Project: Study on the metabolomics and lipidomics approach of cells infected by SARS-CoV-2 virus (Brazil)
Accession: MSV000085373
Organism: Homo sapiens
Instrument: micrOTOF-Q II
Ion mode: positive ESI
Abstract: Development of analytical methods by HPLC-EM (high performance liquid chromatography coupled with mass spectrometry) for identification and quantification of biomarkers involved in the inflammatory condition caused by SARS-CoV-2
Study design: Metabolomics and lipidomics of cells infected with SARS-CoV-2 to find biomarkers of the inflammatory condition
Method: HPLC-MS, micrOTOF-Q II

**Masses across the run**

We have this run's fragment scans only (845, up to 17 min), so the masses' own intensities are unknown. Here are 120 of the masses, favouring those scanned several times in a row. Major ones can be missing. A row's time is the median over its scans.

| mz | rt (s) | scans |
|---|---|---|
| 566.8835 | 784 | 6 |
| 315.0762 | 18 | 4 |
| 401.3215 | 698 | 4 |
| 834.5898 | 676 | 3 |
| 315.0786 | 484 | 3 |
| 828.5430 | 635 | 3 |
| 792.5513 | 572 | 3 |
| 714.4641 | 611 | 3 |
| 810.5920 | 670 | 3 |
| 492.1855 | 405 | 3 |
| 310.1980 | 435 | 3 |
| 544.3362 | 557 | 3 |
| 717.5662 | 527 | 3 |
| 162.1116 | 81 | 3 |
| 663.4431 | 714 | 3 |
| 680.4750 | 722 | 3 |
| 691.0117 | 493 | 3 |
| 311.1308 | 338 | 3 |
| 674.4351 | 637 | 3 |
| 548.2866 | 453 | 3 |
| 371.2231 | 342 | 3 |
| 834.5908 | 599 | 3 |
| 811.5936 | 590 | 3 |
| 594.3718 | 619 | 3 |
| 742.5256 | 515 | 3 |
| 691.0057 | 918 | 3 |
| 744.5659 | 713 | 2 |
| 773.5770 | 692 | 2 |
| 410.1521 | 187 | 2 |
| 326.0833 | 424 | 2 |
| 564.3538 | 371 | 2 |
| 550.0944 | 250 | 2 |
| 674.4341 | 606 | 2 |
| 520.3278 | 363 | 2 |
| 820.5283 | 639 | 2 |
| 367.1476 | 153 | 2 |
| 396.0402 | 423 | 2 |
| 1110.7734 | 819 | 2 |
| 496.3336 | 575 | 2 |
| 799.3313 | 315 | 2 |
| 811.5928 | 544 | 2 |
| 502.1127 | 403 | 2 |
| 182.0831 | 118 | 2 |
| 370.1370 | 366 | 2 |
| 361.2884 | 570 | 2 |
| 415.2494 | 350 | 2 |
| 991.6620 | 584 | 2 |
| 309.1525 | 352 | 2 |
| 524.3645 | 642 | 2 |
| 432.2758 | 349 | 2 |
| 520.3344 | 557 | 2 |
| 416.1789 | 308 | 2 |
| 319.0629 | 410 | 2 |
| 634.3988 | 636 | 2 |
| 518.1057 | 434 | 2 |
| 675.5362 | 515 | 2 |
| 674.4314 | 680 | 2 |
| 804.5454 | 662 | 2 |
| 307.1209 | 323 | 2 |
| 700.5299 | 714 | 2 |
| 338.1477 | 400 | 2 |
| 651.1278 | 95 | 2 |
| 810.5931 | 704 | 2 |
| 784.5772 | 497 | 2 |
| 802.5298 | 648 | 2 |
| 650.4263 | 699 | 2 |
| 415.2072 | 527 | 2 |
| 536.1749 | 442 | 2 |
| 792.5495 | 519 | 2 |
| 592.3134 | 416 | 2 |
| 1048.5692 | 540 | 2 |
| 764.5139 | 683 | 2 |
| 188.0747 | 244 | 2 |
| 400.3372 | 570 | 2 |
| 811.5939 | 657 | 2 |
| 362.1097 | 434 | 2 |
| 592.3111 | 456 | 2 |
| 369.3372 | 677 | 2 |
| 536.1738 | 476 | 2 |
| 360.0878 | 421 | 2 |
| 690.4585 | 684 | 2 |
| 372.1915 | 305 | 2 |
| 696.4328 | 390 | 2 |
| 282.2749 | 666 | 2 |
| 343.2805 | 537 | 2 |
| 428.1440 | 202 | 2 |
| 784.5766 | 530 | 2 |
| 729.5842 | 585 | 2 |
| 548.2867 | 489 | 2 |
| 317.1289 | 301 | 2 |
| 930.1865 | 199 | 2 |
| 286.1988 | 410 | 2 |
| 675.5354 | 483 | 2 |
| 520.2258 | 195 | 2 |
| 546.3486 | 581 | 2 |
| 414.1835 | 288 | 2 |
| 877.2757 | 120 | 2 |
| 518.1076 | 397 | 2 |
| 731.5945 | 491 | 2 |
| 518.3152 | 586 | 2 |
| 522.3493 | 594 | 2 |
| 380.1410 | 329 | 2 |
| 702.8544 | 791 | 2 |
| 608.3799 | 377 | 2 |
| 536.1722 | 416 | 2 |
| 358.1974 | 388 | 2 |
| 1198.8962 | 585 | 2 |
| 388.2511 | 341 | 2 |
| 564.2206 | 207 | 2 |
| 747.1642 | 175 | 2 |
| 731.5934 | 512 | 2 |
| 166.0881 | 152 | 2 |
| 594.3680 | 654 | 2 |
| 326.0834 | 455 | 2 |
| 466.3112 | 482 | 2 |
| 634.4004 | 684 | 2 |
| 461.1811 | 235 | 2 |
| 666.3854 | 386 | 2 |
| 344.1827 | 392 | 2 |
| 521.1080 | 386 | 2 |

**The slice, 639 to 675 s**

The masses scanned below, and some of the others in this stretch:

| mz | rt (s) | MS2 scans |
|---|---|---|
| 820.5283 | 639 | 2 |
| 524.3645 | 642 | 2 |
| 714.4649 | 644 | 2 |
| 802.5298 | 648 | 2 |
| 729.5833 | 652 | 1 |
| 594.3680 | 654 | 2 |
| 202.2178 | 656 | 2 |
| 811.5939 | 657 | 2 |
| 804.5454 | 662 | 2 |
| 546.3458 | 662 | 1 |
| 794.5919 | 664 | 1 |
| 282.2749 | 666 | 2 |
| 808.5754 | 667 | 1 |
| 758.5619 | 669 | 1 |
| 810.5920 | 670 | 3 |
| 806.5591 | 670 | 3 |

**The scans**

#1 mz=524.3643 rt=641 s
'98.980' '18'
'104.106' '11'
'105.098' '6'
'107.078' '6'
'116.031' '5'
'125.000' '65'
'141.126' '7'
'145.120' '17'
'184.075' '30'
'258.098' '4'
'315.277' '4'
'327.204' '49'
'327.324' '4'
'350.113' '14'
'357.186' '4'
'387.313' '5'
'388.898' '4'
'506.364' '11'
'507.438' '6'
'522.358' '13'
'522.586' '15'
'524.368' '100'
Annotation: Ion formula probably C26H55NO7P+.

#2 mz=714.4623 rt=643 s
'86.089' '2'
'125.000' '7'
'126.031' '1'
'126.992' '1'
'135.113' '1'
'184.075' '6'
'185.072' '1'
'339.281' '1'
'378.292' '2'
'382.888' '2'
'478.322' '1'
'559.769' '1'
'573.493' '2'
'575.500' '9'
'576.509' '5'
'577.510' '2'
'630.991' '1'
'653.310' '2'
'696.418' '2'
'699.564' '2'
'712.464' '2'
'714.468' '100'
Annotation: Ranked ion formulas (unconfirmed): C36H70NNaO9P+ 0.09.

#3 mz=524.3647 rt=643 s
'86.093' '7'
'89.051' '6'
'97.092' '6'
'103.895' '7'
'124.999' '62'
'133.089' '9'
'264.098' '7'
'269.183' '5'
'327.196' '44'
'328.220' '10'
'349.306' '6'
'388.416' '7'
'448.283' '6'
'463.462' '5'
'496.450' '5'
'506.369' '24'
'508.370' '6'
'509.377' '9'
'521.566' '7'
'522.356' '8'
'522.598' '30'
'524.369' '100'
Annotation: Ion formula probably C26H55NO7P+.

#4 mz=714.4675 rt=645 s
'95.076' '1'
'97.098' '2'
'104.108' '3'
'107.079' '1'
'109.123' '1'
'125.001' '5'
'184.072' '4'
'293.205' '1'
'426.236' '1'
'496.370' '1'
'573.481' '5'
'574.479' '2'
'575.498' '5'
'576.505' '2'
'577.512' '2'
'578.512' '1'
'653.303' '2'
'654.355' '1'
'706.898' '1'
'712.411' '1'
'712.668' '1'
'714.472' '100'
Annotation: Tentatively the lipid PS 32:2 (C38H70NO10P, [M+H-H2O]+). (p = 0.65).
Fragment ions: 184.072 C5H15NO4P+ | 496.370 C25H55NO6P+ | 574.479 C36H64NO4+ | 575.498 C37H67O4+ | 576.505 C37H68O4+• | 577.512 C37H69O4+ | 714.472 C38H69NO9P+ (precursor)

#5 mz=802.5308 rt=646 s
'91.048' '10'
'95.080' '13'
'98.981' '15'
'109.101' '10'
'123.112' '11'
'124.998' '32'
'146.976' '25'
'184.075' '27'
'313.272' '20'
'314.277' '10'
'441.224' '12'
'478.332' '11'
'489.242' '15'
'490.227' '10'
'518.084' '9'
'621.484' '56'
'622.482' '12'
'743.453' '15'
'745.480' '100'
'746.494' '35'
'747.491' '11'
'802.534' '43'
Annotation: Tentatively the lipid PC 38:8 (C46H76NO8P, [M+H]+). (p = 0.58).
Fragment ions: 109.101 C8H13+ | 184.075 C12H10NO+ | 313.272 C19H37O3+ | 745.480 C43H70O8P+ loss of C3H7N | 747.491 C43H72O8P+ loss of C3H5N | 802.534 C46H77NO8P+ (precursor)

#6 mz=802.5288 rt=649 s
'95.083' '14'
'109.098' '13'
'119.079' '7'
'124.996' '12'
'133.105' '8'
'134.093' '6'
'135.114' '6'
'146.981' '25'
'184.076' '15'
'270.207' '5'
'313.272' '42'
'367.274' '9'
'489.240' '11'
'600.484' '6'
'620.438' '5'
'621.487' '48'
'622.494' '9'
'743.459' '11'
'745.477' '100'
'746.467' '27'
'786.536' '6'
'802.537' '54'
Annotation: Ion formula probably C44H78NNaO8P+. (p = 0.60). Class: Glycerophospholipids.
Fragment ions: 134.093 C7H13NNa+ | 146.981 C2H5NaO4P+ | 313.272 C19H37O3+ | 743.459 C41H69NaO8P+ loss of C3H9N | 745.477 C41H71NaO8P+ loss of C3H7N | 746.467 C40H70NNaO8P+ loss of C4H8 | 802.537 C44H78NNaO8P+ (precursor)

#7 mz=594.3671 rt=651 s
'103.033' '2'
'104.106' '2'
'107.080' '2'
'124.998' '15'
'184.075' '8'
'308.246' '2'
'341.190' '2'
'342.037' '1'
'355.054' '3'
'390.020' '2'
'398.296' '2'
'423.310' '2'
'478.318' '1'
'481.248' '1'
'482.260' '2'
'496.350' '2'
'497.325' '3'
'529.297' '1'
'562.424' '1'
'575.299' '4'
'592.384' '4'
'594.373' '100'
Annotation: By mass alone: 107.080 C3H11N2O2+, 104.106 C5H14NO+.

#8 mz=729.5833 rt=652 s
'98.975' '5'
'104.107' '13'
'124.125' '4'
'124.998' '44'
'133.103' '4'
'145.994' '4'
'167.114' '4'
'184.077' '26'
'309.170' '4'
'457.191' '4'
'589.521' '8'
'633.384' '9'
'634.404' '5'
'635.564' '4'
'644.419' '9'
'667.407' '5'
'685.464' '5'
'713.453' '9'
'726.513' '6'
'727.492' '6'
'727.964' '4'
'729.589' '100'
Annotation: Likely the lipid SM 36:2;O2 (C41H81N2O6P, [M+H]+).

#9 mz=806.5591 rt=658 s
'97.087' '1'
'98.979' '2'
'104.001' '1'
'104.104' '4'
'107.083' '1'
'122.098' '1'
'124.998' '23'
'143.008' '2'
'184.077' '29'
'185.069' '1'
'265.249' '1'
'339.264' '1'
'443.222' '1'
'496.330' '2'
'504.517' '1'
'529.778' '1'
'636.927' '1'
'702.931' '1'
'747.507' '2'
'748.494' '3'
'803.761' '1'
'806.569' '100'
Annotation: Composition C46H81NO8P+; not identified further. This scan alone may not settle the call.

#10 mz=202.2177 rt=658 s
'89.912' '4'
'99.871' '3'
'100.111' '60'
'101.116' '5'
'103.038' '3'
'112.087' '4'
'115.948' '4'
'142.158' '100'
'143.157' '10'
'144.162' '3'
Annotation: Ion C12H28NO+, likely [M+H]+ of C12H27NO; structure open. (p = 0.80).
Fragment ions: 100.111 C6H14N+ | 142.158 C9H20N+ loss of C3H8O

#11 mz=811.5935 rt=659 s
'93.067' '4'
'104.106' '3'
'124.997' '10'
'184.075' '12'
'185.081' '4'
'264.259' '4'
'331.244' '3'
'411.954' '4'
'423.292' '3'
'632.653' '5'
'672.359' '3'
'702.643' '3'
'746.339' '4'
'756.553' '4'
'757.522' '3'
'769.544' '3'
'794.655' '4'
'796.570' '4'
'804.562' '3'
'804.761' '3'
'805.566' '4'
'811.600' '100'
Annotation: Ion formula probably C46H85NO8P+. What was isolated is the M+1 isotope of that ion.

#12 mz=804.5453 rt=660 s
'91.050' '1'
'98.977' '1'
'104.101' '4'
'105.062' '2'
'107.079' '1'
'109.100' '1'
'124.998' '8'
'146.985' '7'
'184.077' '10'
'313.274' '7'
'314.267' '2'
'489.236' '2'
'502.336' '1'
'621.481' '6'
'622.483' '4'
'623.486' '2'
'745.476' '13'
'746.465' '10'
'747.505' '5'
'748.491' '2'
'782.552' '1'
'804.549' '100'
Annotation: Tentatively the lipid PC 36:4 (C44H80NO8P, [M+Na]+). (p = 0.62).
Fragment ions: 109.100 C8H13+ | 314.267 C18H36NO3+ | 489.236 C25H39NaO6P+ | 745.476 C41H71NaO8P+ loss of C3H9N | 746.465 C40H70NNaO8P+ loss of C4H10 | 748.491 C40H72NNaO8P+ loss of C4H8 | 804.549 C44H80NNaO8P+ (precursor)

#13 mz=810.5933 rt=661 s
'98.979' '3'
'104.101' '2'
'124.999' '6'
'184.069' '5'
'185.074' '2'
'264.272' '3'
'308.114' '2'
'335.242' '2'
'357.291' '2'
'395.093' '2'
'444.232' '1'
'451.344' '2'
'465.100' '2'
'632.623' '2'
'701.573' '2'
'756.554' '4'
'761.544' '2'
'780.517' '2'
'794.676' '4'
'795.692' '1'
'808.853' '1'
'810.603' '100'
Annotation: Ion formula probably C46H85NO8P+.

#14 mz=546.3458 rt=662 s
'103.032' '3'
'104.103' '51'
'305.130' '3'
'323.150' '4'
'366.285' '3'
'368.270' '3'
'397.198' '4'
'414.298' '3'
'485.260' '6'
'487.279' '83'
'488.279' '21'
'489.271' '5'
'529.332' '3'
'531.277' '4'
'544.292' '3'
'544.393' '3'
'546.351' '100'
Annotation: Likely the lipid LPC 18:0 (C26H54NO7P, [M+Na]+). (p = 0.90).
Fragment ions: 487.279 C23H45NaO7P+ loss of C3H9N | 546.351 C26H54NNaO7P+ (precursor)

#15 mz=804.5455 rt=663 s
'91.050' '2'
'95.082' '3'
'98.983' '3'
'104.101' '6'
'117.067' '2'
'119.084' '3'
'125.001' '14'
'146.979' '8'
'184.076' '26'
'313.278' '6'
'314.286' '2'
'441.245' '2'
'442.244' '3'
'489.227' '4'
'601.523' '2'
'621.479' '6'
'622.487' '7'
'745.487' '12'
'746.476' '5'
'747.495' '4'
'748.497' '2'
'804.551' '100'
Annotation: Likely the lipid PC 38:7 (C46H78NO8P, [M+H]+). (p = 0.82).
Fragment ions: 98.983 H4O4P+ | 119.084 C9H11+ | 184.076 C12H10NO+ | 489.227 C26H36NO6P+• | 746.476 C42H69NO8P+ loss of C4H10 | 747.495 C43H72O8P+ loss of C3H7N | 804.551 C46H79NO8P+ (precursor)

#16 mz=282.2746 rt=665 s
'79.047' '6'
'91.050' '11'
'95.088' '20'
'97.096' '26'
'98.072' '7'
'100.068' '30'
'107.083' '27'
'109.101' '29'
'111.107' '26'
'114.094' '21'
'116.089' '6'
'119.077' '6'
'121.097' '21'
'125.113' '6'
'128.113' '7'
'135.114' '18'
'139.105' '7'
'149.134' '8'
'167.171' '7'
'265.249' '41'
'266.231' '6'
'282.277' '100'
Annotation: Ion formula probably C18H36NO+. This scan alone may not settle the call. Much of the strong signal is not assigned to this ion.

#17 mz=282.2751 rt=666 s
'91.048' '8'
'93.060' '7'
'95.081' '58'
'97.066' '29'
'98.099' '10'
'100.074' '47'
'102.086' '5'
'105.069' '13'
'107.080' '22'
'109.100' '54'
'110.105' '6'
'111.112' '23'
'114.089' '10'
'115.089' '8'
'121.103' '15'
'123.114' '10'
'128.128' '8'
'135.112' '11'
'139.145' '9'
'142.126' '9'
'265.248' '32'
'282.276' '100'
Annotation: Ion formula probably C18H36NO+.

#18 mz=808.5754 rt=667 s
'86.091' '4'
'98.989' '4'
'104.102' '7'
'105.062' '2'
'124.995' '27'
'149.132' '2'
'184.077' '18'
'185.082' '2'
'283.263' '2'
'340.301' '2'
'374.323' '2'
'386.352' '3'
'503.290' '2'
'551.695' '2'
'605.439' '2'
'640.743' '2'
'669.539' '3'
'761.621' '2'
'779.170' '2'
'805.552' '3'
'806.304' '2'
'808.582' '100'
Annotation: Ion formula probably C46H83NO8P+.

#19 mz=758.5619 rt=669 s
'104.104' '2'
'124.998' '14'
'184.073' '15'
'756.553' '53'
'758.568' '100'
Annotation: Composition C42H81NO8P+; not identified further.

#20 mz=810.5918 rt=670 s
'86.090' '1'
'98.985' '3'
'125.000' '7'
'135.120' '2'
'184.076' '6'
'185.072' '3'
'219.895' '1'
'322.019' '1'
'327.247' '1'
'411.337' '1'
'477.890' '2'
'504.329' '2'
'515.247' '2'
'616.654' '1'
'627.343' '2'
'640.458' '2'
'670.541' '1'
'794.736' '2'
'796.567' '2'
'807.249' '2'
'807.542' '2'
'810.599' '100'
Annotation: Ion C46H85NO8P+, likely [M+H]+ of C46H84NO8P; structure open.

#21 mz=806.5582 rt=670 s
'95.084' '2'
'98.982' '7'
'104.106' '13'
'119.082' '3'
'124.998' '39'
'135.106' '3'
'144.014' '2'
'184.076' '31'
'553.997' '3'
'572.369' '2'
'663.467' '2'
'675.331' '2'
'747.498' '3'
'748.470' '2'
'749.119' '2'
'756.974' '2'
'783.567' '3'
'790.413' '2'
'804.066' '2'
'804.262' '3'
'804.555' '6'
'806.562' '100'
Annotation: Tentatively the lipid PC 38:6 (C46H80NO8P, [M+H]+). (p = 0.58).
Fragment ions: 98.982 H4O4P+ | 104.106 C5H14NO+ | 124.998 C2H6O4P+ | 184.076 C12H10NO+ | 572.369 C30H55NO7P+ | 806.562 C46H81NO8P+ (precursor)

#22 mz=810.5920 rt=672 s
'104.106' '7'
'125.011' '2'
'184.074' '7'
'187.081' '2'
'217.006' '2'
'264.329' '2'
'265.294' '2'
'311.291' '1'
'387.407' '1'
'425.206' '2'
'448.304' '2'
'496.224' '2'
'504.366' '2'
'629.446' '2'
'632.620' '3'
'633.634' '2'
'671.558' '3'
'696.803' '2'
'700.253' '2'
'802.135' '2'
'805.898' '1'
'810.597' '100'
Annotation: [M+H]+ of PC 38:4, C46H84NO8P (rule-based lipid annotation).
Fragment ions: 104.106 C5H14NO+ | 311.291 C20H39O2+ | 448.304 C26H42NO5+ | 504.366 C30H50NO5+ | 629.446 C35H66O7P+ | 671.558 C43H75O5+ | 810.597 C46H85NO8P+ (precursor)

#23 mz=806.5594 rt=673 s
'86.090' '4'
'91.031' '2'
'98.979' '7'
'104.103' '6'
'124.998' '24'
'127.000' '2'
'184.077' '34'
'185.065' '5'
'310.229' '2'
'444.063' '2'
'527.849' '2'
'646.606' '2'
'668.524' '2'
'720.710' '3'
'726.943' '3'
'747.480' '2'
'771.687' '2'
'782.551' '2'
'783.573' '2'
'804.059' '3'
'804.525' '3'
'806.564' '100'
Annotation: Composition C46H81NO8P+; not identified further.

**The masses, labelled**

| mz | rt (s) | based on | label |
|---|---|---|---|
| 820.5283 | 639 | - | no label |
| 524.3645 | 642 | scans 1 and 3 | tentatively C26H55NO7P+ |
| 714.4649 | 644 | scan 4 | tentatively PS 32:2, C38H70NO10P [M+H-H2O]+ |
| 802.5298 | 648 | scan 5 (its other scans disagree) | tentatively PC 38:8, C46H76NO8P [M+H]+ |
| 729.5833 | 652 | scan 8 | likely SM 36:2;O2, C41H81N2O6P [M+H]+ |
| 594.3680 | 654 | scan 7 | no label |
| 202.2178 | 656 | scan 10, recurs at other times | probably C12H27NO [M+H]+ (perhaps background, or a peak's tail) |
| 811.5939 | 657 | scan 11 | perhaps an isotope peak of C46H85NO8P+ |
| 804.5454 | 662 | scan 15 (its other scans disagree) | likely PC 38:7, C46H78NO8P [M+H]+ |
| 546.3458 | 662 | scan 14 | likely LPC 18:0, C26H54NO7P [M+Na]+ |
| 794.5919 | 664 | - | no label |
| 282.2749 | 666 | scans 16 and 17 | tentatively C18H36NO+ (the spectrum may be mixed) |
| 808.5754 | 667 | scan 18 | tentatively C46H83NO8P+ |
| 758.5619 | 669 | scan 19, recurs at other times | probably C42H81NO8P+ (perhaps background, or a peak's tail) |
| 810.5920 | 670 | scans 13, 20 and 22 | PC 38:4, C46H84NO8P [M+H]+ |
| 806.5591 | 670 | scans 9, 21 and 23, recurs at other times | tentatively PC 38:6, C46H80NO8P [M+H]+ (perhaps background, or a peak's tail) |